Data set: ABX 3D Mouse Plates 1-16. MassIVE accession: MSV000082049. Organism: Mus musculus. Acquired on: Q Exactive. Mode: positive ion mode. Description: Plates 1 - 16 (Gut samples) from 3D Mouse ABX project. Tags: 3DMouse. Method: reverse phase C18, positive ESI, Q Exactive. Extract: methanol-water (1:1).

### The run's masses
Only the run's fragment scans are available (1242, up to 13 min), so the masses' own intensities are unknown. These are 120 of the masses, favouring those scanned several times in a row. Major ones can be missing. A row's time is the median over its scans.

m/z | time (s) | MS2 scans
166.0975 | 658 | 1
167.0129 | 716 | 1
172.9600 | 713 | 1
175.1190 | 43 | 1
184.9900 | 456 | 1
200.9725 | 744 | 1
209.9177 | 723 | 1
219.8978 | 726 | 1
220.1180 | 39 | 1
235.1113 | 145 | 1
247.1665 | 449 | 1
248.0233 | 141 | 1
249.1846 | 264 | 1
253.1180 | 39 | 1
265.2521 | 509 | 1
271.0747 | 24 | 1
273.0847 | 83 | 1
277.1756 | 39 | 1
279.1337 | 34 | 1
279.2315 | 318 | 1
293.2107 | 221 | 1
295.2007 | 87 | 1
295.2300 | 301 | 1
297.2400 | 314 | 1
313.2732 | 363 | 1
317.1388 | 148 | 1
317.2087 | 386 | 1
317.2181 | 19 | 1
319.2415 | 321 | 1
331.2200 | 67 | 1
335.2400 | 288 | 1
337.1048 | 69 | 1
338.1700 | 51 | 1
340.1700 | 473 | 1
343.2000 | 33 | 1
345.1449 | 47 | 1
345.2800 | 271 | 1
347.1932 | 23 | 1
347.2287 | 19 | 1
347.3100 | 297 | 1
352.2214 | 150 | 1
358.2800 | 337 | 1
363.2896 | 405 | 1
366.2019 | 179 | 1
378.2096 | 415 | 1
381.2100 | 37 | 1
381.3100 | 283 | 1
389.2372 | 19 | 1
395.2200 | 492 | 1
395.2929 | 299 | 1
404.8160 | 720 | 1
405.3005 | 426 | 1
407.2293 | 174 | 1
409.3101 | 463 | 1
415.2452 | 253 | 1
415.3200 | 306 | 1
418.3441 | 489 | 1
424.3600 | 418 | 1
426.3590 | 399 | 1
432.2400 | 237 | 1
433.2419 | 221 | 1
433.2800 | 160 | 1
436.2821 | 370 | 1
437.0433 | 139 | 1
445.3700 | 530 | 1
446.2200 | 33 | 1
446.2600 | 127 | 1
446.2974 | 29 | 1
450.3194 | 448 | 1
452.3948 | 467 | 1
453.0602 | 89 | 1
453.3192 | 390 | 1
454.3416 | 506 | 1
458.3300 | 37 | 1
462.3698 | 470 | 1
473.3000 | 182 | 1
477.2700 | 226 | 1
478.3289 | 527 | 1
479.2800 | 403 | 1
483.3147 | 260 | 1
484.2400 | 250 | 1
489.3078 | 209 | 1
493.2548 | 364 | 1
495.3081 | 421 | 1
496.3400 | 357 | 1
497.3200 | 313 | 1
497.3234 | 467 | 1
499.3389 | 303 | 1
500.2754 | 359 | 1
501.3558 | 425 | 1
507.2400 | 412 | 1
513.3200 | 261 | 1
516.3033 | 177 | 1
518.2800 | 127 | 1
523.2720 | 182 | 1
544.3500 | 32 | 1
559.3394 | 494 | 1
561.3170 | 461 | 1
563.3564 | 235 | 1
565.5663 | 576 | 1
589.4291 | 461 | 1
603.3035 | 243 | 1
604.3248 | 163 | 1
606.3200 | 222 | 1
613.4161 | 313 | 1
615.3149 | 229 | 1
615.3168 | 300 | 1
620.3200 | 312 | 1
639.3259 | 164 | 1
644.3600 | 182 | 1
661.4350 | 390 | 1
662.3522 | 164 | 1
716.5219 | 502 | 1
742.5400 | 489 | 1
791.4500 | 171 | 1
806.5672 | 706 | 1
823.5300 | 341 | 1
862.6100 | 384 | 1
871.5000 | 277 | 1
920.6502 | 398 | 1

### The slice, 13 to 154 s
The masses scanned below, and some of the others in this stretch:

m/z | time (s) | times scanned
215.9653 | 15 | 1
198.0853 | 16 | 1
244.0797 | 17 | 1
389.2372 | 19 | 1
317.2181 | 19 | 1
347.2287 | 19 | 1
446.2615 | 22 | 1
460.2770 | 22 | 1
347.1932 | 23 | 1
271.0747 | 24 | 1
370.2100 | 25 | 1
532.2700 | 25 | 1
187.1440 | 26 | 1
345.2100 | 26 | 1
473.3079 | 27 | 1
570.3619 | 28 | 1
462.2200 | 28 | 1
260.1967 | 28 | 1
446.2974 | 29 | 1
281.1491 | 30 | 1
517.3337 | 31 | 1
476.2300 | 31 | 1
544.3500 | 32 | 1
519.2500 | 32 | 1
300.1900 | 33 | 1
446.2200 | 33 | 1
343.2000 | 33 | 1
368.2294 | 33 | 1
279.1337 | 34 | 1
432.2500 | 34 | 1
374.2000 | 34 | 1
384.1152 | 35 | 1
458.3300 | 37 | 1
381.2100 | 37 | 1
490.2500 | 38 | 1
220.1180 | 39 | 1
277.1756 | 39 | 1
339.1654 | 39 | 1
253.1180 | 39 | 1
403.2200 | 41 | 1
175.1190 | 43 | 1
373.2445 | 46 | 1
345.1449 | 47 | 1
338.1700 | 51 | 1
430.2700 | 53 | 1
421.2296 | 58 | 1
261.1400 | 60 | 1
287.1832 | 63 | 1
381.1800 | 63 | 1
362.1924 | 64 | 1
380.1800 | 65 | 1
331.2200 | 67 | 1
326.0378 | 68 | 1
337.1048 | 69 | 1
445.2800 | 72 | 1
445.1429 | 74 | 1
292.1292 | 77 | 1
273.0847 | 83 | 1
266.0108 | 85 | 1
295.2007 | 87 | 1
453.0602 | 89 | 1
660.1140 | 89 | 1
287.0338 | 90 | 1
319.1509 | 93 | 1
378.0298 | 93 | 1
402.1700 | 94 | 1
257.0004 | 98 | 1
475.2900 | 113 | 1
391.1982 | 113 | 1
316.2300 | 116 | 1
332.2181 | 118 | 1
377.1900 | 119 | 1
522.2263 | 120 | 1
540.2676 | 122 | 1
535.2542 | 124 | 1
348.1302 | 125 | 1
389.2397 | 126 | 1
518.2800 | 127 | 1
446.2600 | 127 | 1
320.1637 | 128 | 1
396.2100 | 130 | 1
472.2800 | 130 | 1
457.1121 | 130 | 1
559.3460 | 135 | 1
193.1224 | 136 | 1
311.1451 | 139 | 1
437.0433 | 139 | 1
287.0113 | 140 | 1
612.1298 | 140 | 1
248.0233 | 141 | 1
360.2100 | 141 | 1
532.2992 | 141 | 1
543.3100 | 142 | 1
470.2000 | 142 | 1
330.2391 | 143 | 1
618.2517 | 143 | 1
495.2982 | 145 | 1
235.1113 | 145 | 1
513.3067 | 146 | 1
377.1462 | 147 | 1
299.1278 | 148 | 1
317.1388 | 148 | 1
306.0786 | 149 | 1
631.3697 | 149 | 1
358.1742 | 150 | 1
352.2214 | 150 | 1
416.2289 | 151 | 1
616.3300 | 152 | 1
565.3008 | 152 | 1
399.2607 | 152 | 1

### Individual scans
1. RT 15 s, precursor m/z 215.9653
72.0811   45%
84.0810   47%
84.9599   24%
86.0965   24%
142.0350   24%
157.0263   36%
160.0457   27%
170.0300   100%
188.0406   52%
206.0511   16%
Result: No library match. Formula: undetermined.

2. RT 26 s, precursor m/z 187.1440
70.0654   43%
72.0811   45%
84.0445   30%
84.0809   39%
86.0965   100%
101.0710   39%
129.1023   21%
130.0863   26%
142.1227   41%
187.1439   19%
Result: Best ion formula, uncertain: C9H19N2O2+.
Assigned peaks: m/z 187.1439 C9H19N2O2+ precursor; m/z 142.1227 C8H16NO+ (CH3NO lost); m/z 130.0863 C6H12NO2+ (C3H7N lost); m/z 129.1023 C6H13N2O+ (C3H6O lost); m/z 101.0710 C4H9N2O+ (C5H10O lost); m/z 86.0965 C5H12N+; m/z 84.0809 C5H10N+; m/z 84.0445 C4H6NO+; m/z 72.0811 C4H10N+; m/z 70.0654 C4H8N+

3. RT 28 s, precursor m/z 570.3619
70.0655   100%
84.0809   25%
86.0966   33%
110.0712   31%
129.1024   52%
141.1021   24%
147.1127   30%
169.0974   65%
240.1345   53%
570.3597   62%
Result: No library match. Formula: undetermined. Low-mass fragments fit 169.0974 C8H13N2O2+, 147.1127 C6H15N2O2+, 129.1024 C6H13N2O+, 110.0712 C5H8N3+, 86.0966 C5H12N+, 84.0809 C5H10N+, 70.0655 C4H8N+. Often a marker: 110.0712 (histidine immonium), 86.0966 (leucine or isoleucine immonium), 84.0809 (lysine or pipecolate immonium); isomers are possible.

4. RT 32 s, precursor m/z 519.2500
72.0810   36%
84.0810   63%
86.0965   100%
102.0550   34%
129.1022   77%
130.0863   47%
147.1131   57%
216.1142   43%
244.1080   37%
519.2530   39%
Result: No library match. Tentative formulas, best first: C18H39N4O13+ 0.21. Low-mass fragments fit 147.1131 C6H15N2O2+, 130.0863 C6H12NO2+, 102.0550 C4H8NO2+, 86.0965 C5H12N+, 84.0810 C5H10N+, 72.0810 C4H10N+. Often a marker: 86.0965 (leucine or isoleucine immonium), 84.0810 (lysine or pipecolate immonium); isomers are possible.

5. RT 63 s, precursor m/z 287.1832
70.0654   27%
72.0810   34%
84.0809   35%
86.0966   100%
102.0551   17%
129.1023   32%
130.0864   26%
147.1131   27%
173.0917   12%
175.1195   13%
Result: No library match. Formula: undetermined. Low-mass fragments fit 129.1023 C6H13N2O+, 86.0966 C5H12N+, 84.0809 C5H10N+, 72.0810 C4H10N+, 70.0654 C4H8N+. Often a marker: 86.0966 (leucine or isoleucine immonium), 84.0809 (lysine or pipecolate immonium), 70.0654 (proline immonium); isomers are possible.

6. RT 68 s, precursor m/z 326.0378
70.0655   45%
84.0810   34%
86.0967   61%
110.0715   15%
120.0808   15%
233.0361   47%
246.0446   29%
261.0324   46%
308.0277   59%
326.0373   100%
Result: Composition C11H12N5O3S2+; not identified further.
Assigned peaks: m/z 326.0373 C11H12N5O3S2+ precursor; m/z 308.0277 C11H10N5O2S2+ (H2O lost); m/z 261.0324 C10H7N5O2S+•; m/z 246.0446 C10H8N5OS+ (CH4O2S lost); m/z 233.0361 C9H7N5OS+•; m/z 120.0808 C8H10N+; m/z 110.0715 C5H8N3+; m/z 70.0655 C4H8N+

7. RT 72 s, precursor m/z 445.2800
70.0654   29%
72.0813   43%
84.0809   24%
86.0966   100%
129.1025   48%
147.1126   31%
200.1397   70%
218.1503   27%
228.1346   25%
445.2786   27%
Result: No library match. Formula: undetermined. Low-mass fragments fit 147.1126 C6H15N2O2+, 129.1025 C6H13N2O+, 86.0966 C5H12N+, 84.0809 C5H10N+, 72.0813 C4H10N+, 70.0654 C4H8N+. Often a marker: 86.0966 (leucine or isoleucine immonium), 84.0809 (lysine or pipecolate immonium), 70.0654 (proline immonium); isomers are possible.

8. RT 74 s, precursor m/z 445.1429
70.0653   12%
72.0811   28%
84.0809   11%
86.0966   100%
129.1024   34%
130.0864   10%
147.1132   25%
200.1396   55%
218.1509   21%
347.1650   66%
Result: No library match. Formula: undetermined. Low-mass fragments fit 147.1132 C6H15N2O2+, 130.0864 C6H12NO2+, 129.1024 C6H13N2O+, 86.0966 C5H12N+, 84.0809 C5H10N+, 72.0811 C4H10N+, 70.0653 C4H8N+. Often a marker: 86.0966 (leucine or isoleucine immonium); isomers are possible.

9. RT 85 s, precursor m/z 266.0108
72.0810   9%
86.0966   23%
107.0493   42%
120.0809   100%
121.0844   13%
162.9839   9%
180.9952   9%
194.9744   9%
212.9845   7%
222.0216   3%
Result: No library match. Formula: undetermined. Low-mass fragments fit 107.0493 C7H7O+.

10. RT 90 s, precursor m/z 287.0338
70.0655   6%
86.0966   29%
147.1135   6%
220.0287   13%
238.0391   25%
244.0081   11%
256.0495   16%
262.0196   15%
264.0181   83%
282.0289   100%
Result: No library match. Formula: undetermined. Low-mass fragments fit 86.0966 C5H12N+, 70.0655 C4H8N+. Often a marker: 86.0966 (leucine or isoleucine immonium); isomers are possible.

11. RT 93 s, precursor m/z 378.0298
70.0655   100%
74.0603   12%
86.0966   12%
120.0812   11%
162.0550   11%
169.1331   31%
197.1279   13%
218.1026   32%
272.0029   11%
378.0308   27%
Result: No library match. Formula: undetermined. Low-mass fragments fit 120.0812 C8H10N+, 86.0966 C5H12N+, 74.0603 C3H8NO+, 70.0655 C4H8N+. Often a marker: 70.0655 (proline immonium); isomers are possible.

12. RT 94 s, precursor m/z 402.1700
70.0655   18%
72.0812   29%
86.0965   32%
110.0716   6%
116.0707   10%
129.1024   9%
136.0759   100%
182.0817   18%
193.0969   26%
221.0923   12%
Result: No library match. Formula: undetermined. Low-mass fragments fit 136.0759 C8H10NO+, 129.1024 C6H13N2O+, 116.0707 C5H10NO2+, 86.0965 C5H12N+, 72.0812 C4H10N+, 70.0655 C4H8N+. Often a marker: 136.0759 (tyrosine immonium), 86.0965 (leucine or isoleucine immonium), 70.0655 (proline immonium); isomers are possible.

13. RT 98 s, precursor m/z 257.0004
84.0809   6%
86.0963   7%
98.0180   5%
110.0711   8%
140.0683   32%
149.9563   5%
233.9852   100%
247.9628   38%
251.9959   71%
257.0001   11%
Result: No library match. Formula: undetermined.

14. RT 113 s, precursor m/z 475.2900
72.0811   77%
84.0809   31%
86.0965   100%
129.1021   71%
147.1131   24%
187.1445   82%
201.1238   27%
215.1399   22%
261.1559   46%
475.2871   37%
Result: Best ion formula, uncertain: C25H39N4O5+. This spectrum alone may not be enough to confirm it.
Assigned peaks: m/z 475.2871 C25H39N4O5+ precursor; m/z 261.1559 C10H21N4O4+; m/z 215.1399 C10H19N2O3+; m/z 201.1238 C9H17N2O3+; m/z 187.1445 C9H19N2O2+; m/z 147.1131 C6H15N2O2+; m/z 129.1021 C6H13N2O+; m/z 86.0965 C5H12N+; m/z 84.0809 C5H10N+; m/z 72.0811 C4H10N+

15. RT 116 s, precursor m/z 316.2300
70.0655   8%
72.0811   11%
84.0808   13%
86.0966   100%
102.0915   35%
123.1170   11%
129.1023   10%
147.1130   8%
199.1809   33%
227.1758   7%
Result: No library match. Formula: undetermined. Low-mass fragments fit 123.1170 C9H15+, 102.0915 C5H12NO+, 86.0966 C5H12N+, 84.0808 C5H10N+, 72.0811 C4H10N+, 70.0655 C4H8N+. Often a marker: 86.0966 (leucine or isoleucine immonium); isomers are possible.

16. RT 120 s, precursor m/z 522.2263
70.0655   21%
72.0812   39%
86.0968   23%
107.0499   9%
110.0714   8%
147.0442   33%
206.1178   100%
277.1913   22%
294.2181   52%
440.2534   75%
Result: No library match. Tentative formulas, best first: C25H36N3O7S+ 0.29. Low-mass fragments fit 110.0714 C5H8N3+, 107.0499 C7H7O+, 86.0968 C5H12N+, 72.0812 C4H10N+, 70.0655 C4H8N+. Often a marker: 86.0968 (leucine or isoleucine immonium), 70.0655 (proline immonium); isomers are possible.

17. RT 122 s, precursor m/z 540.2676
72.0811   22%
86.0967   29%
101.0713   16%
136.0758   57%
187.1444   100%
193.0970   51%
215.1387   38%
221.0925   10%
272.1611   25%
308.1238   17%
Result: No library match. Formula: undetermined. Low-mass fragments fit 136.0758 C8H10NO+, 101.0713 C4H9N2O+, 86.0967 C5H12N+, 72.0811 C4H10N+. Often a marker: 136.0758 (tyrosine immonium), 86.0967 (leucine or isoleucine immonium); isomers are possible.

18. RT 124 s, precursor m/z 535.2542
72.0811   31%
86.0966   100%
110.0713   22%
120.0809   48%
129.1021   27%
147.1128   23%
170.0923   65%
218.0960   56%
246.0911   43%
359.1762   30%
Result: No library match. Formula: undetermined. Low-mass fragments fit 170.0923 C7H12N3O2+, 147.1128 C6H15N2O2+, 120.0809 C8H10N+, 110.0713 C5H8N3+, 86.0966 C5H12N+, 72.0811 C4H10N+. Often a marker: 120.0809 (phenylalanine immonium), 110.0713 (histidine immonium), 86.0966 (leucine or isoleucine immonium); isomers are possible.

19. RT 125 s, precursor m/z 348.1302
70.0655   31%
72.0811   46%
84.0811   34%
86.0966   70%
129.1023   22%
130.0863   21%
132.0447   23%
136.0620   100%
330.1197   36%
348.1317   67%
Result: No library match. Tentative formulas, best first: C15H18N5O5+ 0.78. If right, neutral C15H17N5O5, [M+H]+. Assuming C15H18N5O5+: assigned product ions: 330.1197 C15H16N5O4+, 136.0620 C5H6N5+, 132.0447 C8H6NO+, 130.0863 C6H12NO2+, 129.1023 C6H13N2O+, 86.0966 C5H12N+, 84.0811 C5H10N+, 72.0811 C4H10N+, 70.0655 C4H8N+. Precursor loses H2O to 330.1197.

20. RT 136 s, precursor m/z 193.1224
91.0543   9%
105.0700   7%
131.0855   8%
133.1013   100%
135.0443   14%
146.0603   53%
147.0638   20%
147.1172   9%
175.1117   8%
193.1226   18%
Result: Composition C12H17O2+; not identified further.
Assigned peaks: m/z 193.1226 C12H17O2+ precursor; m/z 175.1117 C12H15O+ (H2O lost); m/z 147.1172 C11H15+ (CH2O2 lost); m/z 135.0443 C8H7O2+ (C4H10 lost); m/z 133.1013 C10H13+ (C2H4O2 lost); m/z 131.0855 C10H11+ (C2H6O2 lost); m/z 105.0700 C8H9+ (C4H8O2 lost); m/z 91.0543 C7H7+

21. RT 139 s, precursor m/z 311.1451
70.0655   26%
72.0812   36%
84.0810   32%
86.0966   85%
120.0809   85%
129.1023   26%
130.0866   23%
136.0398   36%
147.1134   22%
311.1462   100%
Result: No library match. Formula: undetermined. Low-mass fragments fit 147.1134 C6H15N2O2+, 130.0866 C6H12NO2+, 129.1023 C6H13N2O+, 86.0966 C5H12N+, 84.0810 C5H10N+, 72.0812 C4H10N+, 70.0655 C4H8N+. Often a marker: 86.0966 (leucine or isoleucine immonium), 84.0810 (lysine or pipecolate immonium), 70.0655 (proline immonium); isomers are possible.

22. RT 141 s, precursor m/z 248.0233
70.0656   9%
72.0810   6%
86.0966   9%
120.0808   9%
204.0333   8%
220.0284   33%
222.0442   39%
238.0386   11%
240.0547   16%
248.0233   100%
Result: Likely calcium adduct ion: CaC10H10NO4+.

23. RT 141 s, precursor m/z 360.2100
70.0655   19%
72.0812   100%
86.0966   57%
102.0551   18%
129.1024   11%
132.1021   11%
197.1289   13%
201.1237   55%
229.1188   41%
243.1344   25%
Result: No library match. Formula: undetermined. Low-mass fragments fit 132.1021 C6H14NO2+, 129.1024 C6H13N2O+, 102.0551 C4H8NO2+, 86.0966 C5H12N+, 72.0812 C4H10N+, 70.0655 C4H8N+. Often a marker: 86.0966 (leucine or isoleucine immonium), 70.0655 (proline immonium); isomers are possible.

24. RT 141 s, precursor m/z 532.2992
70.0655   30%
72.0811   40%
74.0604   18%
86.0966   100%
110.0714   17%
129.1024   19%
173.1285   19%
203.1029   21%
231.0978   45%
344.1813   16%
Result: Best ion formula, uncertain: C23H42N5O9+. This scan alone may not settle the call.
Assigned peaks: m/z 344.1813 C15H26N3O6+; m/z 231.0978 C9H15N2O5+; m/z 203.1029 C8H15N2O4+; m/z 173.1285 C8H17N2O2+; m/z 129.1024 C6H13N2O+; m/z 110.0714 C5H8N3+; m/z 86.0966 C5H12N+; m/z 74.0604 C3H8NO+; m/z 72.0811 C4H10N+; m/z 70.0655 C4H8N+

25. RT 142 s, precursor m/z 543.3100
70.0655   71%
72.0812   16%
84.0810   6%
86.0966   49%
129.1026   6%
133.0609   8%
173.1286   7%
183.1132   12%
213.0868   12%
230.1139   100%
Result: C24H43N6O8+; most likely C24H42N6O8 as [M+H]+. No structure assigned.
Assigned peaks: m/z 230.1139 C9H16N3O4+; m/z 213.0868 C9H13N2O4+; m/z 183.1132 C9H15N2O2+; m/z 173.1286 C8H17N2O2+; m/z 133.0609 C4H9N2O3+; m/z 129.1026 C6H13N2O+; m/z 86.0966 C5H12N+; m/z 84.0810 C5H10N+; m/z 72.0812 C4H10N+; m/z 70.0655 C4H8N+

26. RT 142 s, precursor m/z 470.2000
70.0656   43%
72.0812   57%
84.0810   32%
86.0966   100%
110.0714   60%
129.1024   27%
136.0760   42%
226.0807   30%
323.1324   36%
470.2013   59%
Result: Best ion formula, uncertain: C21H29N5NaO6+. Another ion of the same compound would help confirm this.
Assigned peaks: m/z 470.2013 C21H29N5NaO6+ precursor; m/z 323.1324 C12H20N4NaO5+; m/z 226.0807 C7H13N3NaO4+; m/z 136.0760 C8H10NO+; m/z 129.1024 C6H13N2O+; m/z 110.0714 C5H8N3+; m/z 86.0966 C5H12N+; m/z 84.0810 C5H10N+; m/z 72.0812 C4H10N+; m/z 70.0656 C4H8N+

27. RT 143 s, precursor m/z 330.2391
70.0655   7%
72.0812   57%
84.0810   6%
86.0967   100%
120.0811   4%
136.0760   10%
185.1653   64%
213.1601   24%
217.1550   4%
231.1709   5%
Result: C16H32N3O4+; most likely C16H31N3O4 as [M+H]+. No structure assigned.
Assigned peaks: m/z 231.1709 C11H23N2O3+ (C5H9NO lost); m/z 217.1550 C10H21N2O3+; m/z 213.1601 C11H21N2O2+; m/z 185.1653 C10H21N2O+; m/z 136.0760 C8H10NO+; m/z 120.0811 C8H10N+; m/z 86.0967 C5H12N+; m/z 84.0810 C5H10N+; m/z 72.0812 C4H10N+; m/z 70.0655 C4H8N+
Structure candidates for C16H31N3O4 [M+H]+, most likely first: Leu-Val-Val, CC(C)CC(N)C(=O)NC(C(=O)NC(C(=O)O)C(C)C)C(C)C 11%; Ile-Val-Val, CCC(C)C(N)C(=O)NC(C(=O)NC(C(=O)O)C(C)C)C(C)C 5%; Val-Ile-Val, CCC(C)C(NC(=O)C(N)C(C)C)C(=O)NC(C(=O)O)C(C)C 5%; Val-Leu-Val, CC(C)CC(NC(=O)C(N)C(C)C)C(=O)NC(C(=O)O)C(C)C 3%; not listed 76%

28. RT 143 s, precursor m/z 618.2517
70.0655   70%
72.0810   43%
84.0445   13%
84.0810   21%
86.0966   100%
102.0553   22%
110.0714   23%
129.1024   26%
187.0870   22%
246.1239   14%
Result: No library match. Formula: undetermined. Low-mass fragments fit 129.1024 C6H13N2O+, 110.0714 C5H8N3+, 102.0553 C4H8NO2+, 86.0966 C5H12N+, 84.0810 C5H10N+, 84.0445 C4H6NO+, 72.0810 C4H10N+, 70.0655 C4H8N+. Often a marker: 110.0714 (histidine immonium), 86.0966 (leucine or isoleucine immonium), 84.0810 (lysine or pipecolate immonium); isomers are possible.

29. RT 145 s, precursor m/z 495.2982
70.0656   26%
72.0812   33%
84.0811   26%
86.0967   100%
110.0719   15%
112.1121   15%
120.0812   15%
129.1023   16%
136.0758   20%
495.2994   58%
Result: C28H39N4O4+; most likely C28H38N4O4 as [M+H]+. No structure assigned.
Assigned peaks: m/z 495.2994 C28H39N4O4+ precursor; m/z 136.0758 C8H10NO+; m/z 129.1023 C6H13N2O+; m/z 120.0812 C8H10N+; m/z 112.1121 C7H14N+; m/z 110.0719 C5H8N3+; m/z 86.0967 C5H12N+; m/z 84.0811 C5H10N+; m/z 72.0812 C4H10N+; m/z 70.0656 C4H8N+
Structure candidates for C28H38N4O4 [M+H]+, most likely first: O=C1CC2NCCCNCCCCN(CCCN1)C(=O)CCc1ccc(O)c(c1)Oc1ccc2cc1 (in silico) 17%; not listed 83%

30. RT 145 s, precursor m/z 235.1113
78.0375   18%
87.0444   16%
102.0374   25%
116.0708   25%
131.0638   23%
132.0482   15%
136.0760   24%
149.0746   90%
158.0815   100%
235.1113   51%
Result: C9H19N2O3S+; most likely C9H18N2O3S as [M+H]+. No structure assigned.
Assigned peaks: m/z 235.1113 C9H19N2O3S+ precursor; m/z 158.0815 C7H12NO3+ (C2H7NS lost); m/z 149.0746 C5H13N2OS+ (C4H6O2 lost); m/z 136.0760 C8H10NO+; m/z 132.0482 C5H10NOS+; m/z 131.0638 C5H11N2S+; m/z 116.0708 C5H10NO2+; m/z 102.0374 C4H8NS+; m/z 87.0444 C4H7O2+; m/z 78.0375 C2H8NS+
Structure candidates for C9H18N2O3S [M+H]+, most likely first: CC(O)CC(=O)NCCC(=O)NCCS (in silico) 13%; not listed 87%

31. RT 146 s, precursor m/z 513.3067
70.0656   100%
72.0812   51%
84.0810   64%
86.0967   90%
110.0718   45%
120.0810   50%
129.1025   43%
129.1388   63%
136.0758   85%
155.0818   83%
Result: Best ion formula, uncertain: C28H41N4O5+. Another ion of the same compound would help confirm this.
Assigned peaks: m/z 155.0818 C7H11N2O2+; m/z 136.0758 C8H10NO+; m/z 129.1388 C7H17N2+; m/z 129.1025 C6H13N2O+; m/z 120.0810 C8H10N+; m/z 110.0718 C5H8N3+; m/z 86.0967 C5H12N+; m/z 84.0810 C5H10N+; m/z 72.0812 C4H10N+; m/z 70.0656 C4H8N+

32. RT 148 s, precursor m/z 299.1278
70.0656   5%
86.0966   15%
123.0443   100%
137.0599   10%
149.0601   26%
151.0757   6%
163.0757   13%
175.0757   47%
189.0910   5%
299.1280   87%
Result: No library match. Formula: undetermined. Low-mass fragments fit 123.0443 C7H7O2+, 86.0966 C5H12N+.

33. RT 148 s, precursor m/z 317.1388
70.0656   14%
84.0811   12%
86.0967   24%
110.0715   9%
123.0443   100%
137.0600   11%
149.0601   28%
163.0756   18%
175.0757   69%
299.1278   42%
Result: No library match. Formula: undetermined. Precursor loses H2O to 299.1278. Low-mass fragments fit 123.0443 C7H7O2+, 110.0715 C5H8N3+, 86.0967 C5H12N+, 84.0811 C5H10N+, 70.0656 C4H8N+. Often a marker: 86.0967 (leucine or isoleucine immonium); isomers are possible.

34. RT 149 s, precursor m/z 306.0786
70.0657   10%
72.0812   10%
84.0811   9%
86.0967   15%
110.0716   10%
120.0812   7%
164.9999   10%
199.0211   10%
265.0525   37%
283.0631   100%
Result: Likely iron adduct ion: FeC14H20NO3+.

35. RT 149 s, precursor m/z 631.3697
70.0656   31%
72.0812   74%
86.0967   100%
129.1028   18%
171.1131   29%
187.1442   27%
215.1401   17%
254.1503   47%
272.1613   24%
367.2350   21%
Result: Best ion formula, uncertain: C28H51N6O10+.
Assigned peaks: m/z 367.2350 C18H31N4O4+; m/z 272.1613 C12H22N3O4+; m/z 254.1503 C12H20N3O3+; m/z 215.1401 C10H19N2O3+; m/z 187.1442 C9H19N2O2+; m/z 171.1131 C8H15N2O2+; m/z 129.1028 C6H13N2O+; m/z 86.0967 C5H12N+; m/z 72.0812 C4H10N+; m/z 70.0656 C4H8N+

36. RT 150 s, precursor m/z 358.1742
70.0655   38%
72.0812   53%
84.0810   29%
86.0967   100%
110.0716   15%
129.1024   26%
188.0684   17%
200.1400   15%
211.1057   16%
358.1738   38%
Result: Best ion formula, uncertain: C17H25N3NaO4+.
Assigned peaks: m/z 358.1738 C17H25N3NaO4+ precursor; m/z 211.1057 C8H16N2NaO3+; m/z 200.1400 C9H18N3O2+; m/z 188.0684 C9H11NNaO2+; m/z 129.1024 C6H13N2O+; m/z 110.0716 C5H8N3+; m/z 86.0967 C5H12N+; m/z 84.0810 C5H10N+; m/z 72.0812 C4H10N+; m/z 70.0655 C4H8N+

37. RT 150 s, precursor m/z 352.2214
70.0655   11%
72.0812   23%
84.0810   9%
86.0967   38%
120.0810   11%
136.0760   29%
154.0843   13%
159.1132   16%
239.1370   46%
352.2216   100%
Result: C16H31N3NaO4+; most likely C16H31N3O4 as [M+Na]+. No structure assigned.
Assigned peaks: m/z 352.2216 C16H31N3NaO4+ precursor; m/z 239.1370 C10H20N2NaO3+; m/z 159.1132 C7H15N2O2+; m/z 154.0843 C6H13NNaO2+; m/z 136.0760 C8H10NO+; m/z 120.0810 C8H10N+; m/z 86.0967 C5H12N+; m/z 84.0810 C5H10N+; m/z 72.0812 C4H10N+; m/z 70.0655 C4H8N+
Structure candidates for C16H31N3O4 [M+Na]+, most likely first: Val-Val-Ile, CCC(C)C(NC(=O)C(NC(=O)C(N)C(C)C)C(C)C)C(=O)O 10%; Val-Val-Leu, CC(C)CC(NC(=O)C(NC(=O)C(N)C(C)C)C(C)C)C(=O)O 3%; not listed 87%

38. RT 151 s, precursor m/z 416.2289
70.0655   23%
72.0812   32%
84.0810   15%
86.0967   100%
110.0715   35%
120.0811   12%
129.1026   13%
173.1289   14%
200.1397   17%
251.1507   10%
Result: Tentatively CC(C)CC(NC(=O)C(N)Cc1cnc[nH]1)C(=O)NC(Cc1ccccc1)C(=O)O or a related isomer (C21H29N5O4, [M+H]+).
Assigned peaks: m/z 251.1507 C12H19N4O2+; m/z 200.1397 C9H18N3O2+; m/z 173.1289 C8H17N2O2+; m/z 129.1026 C6H13N2O+; m/z 120.0811 C8H10N+; m/z 110.0715 C5H8N3+; m/z 86.0967 C5H12N+; m/z 84.0810 C5H10N+; m/z 72.0812 C4H10N+; m/z 70.0655 C4H8N+
Structure candidates for C21H29N5O4 [M+H]+, most likely first: CC(C)CC(N)C(=O)NC(Cc1cnc[nH]1)C(=O)NC(Cc1ccccc1)C(=O)O 4%; CC(C)CC(NC(=O)C(N)Cc1cnc[nH]1)C(=O)NC(Cc1ccccc1)C(=O)O 4%; CCC(C)C(NC(=O)C(N)Cc1cnc[nH]1)C(=O)NC(Cc1ccccc1)C(=O)O 3%; not listed 89%

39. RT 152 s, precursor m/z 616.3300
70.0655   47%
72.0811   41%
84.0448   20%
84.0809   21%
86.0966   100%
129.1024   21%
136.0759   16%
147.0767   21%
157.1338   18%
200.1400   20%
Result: C26H46N7O10+; most likely C26H45N7O10 as [M+H]+. No structure assigned. This scan alone may not settle the call.
Assigned peaks: m/z 200.1400 C9H18N3O2+; m/z 157.1338 C8H17N2O+; m/z 147.0767 C5H11N2O3+; m/z 136.0759 C8H10NO+; m/z 129.1024 C6H13N2O+; m/z 86.0966 C5H12N+; m/z 84.0809 C5H10N+; m/z 84.0448 C4H6NO+; m/z 72.0811 C4H10N+; m/z 70.0655 C4H8N+

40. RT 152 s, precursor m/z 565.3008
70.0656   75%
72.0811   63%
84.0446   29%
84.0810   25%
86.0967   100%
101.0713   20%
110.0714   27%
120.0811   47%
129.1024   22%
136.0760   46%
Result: Best ion formula, uncertain: C26H41N6O8+. This scan alone may not settle the call.
Assigned peaks: m/z 136.0760 C8H10NO+; m/z 129.1024 C6H13N2O+; m/z 120.0811 C8H10N+; m/z 110.0714 C5H8N3+; m/z 101.0713 C4H9N2O+; m/z 86.0967 C5H12N+; m/z 84.0810 C5H10N+; m/z 84.0446 C4H6NO+; m/z 72.0811 C4H10N+; m/z 70.0656 C4H8N+
Structure candidates for C26H40N6O8 [M+H]+, most likely first: CC(C)CC(N)C(=O)NC(C(=O)NC(C)C(=O)NC(Cc1ccccc1)C(=O)NC(CC(N)=O)C(=O)O)C(C)O (in silico) 11%; not listed 89%

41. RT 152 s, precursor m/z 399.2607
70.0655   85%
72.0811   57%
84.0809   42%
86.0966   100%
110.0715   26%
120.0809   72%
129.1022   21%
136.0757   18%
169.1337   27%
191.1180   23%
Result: Tentatively CCC(C)C(NC(=O)C1CCCN1C(=O)C(NC(=O)C(C)N)C(C)C)C(=O)O or a related isomer (C19H34N4O5, [M+H]+).
Assigned peaks: m/z 191.1180 C11H15N2O+; m/z 169.1337 C9H17N2O+; m/z 136.0757 C8H10NO+; m/z 129.1022 C6H13N2O+; m/z 120.0809 C8H10N+; m/z 110.0715 C5H8N3+; m/z 86.0966 C5H12N+; m/z 84.0809 C5H10N+; m/z 72.0811 C4H10N+; m/z 70.0655 C4H8N+
Structure candidates for C19H34N4O5 [M+H]+, most likely first: CCC(C)C(NC(=O)C1CCCN1C(=O)C(NC(=O)C(C)N)C(C)C)C(=O)O 12%; CCC(C)C(NC(=O)C1CCCN1C(=O)C(C)NC(=O)C(N)C(C)C)C(=O)O (in silico) 4%; not listed 84%

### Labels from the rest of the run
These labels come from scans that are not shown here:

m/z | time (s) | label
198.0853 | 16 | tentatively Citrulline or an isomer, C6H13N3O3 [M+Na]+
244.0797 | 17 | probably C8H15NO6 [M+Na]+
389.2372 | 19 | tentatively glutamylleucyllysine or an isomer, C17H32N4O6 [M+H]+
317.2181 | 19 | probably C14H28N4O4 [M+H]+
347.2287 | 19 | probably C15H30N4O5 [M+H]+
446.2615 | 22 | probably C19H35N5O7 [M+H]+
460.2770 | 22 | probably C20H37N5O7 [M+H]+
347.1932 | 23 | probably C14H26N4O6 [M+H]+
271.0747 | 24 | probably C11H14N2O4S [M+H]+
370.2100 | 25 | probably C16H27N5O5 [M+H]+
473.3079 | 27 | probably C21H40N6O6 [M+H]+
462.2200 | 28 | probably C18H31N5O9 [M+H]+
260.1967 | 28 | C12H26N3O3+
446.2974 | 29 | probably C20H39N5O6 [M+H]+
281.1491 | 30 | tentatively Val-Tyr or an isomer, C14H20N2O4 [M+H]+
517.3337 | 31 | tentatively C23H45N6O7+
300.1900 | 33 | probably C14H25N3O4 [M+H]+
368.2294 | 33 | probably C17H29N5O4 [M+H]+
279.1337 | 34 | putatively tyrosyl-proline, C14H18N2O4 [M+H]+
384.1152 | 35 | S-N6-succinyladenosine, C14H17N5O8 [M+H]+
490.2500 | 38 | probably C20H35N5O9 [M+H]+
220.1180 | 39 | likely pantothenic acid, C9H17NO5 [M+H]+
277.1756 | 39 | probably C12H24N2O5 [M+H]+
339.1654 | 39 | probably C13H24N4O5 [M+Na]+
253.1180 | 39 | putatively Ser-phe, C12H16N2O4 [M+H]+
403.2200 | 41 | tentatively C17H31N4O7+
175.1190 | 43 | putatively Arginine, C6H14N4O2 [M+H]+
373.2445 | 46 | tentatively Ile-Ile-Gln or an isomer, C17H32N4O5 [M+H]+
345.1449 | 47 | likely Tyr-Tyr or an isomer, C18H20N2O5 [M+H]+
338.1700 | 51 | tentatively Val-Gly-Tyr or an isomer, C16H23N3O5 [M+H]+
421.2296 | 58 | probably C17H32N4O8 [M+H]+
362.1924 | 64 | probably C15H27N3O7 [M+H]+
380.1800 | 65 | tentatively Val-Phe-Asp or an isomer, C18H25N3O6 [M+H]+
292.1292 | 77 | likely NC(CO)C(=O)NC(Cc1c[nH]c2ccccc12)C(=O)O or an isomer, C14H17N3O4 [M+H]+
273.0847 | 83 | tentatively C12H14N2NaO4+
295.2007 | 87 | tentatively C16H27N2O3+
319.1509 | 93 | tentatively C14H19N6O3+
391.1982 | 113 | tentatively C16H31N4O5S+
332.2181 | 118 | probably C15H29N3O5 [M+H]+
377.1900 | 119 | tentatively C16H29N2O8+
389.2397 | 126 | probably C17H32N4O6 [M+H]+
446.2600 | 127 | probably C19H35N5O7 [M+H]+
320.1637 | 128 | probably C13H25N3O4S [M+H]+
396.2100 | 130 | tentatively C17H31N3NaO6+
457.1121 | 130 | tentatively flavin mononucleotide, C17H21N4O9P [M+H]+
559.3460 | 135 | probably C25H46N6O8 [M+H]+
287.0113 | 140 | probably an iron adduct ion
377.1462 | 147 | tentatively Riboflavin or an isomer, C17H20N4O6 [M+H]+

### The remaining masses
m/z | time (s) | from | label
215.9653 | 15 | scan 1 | no label
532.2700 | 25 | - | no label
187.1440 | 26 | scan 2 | tentatively C9H19N2O2+
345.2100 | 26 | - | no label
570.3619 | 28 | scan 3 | no label
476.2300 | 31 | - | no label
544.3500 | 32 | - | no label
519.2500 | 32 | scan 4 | no label
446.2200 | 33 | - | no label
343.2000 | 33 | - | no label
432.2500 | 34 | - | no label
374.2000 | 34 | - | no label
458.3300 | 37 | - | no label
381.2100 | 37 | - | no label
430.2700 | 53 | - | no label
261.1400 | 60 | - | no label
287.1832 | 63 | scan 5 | no label
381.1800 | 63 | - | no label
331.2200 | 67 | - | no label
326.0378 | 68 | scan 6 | C11H12N5O3S2+
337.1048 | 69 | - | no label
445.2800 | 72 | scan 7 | no label
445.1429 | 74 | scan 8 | no label
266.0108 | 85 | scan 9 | no label
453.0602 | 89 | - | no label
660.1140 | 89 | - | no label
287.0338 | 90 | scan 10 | no label
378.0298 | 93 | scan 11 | no label
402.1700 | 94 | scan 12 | no label
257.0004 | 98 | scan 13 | no label
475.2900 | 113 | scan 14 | tentatively C25H39N4O5+
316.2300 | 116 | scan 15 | no label
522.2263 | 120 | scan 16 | no label
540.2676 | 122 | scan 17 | no label
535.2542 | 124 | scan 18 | no label
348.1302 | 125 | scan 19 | no label
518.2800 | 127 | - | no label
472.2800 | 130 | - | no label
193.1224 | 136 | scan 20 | C12H17O2+
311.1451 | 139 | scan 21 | no label
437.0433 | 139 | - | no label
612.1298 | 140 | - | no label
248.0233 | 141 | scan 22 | probably a calcium adduct ion
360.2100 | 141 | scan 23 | no label
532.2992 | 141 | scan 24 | tentatively C23H42N5O9+
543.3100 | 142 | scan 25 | probably C24H42N6O8 [M+H]+
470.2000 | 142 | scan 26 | tentatively C21H29N5NaO6+
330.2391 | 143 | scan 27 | probably C16H31N3O4 [M+H]+
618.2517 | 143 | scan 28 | no label
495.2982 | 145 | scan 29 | probably C28H38N4O4 [M+H]+
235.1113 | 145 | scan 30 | probably C9H18N2O3S [M+H]+
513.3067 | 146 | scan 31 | tentatively C28H41N4O5+
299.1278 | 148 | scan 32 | no label
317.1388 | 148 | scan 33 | no label
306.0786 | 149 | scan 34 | probably an iron adduct ion
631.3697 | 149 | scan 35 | tentatively C28H51N6O10+
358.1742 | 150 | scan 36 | tentatively C17H25N3NaO4+
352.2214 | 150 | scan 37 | probably C16H31N3O4 [M+Na]+
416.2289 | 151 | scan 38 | tentatively CC(C)CC(NC(=O)C(N)Cc1cnc[nH]1)C(=O)NC(Cc1ccccc1)C(=O)O or an isomer, C21H29N5O4 [M+H]+
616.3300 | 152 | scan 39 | probably C26H45N7O10 [M+H]+
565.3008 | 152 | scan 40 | tentatively C26H41N6O8+
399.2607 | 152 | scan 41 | tentatively CCC(C)C(NC(=O)C1CCCN1C(=O)C(NC(=O)C(C)N)C(C)C)C(=O)O or an isomer, C19H34N4O5 [M+H]+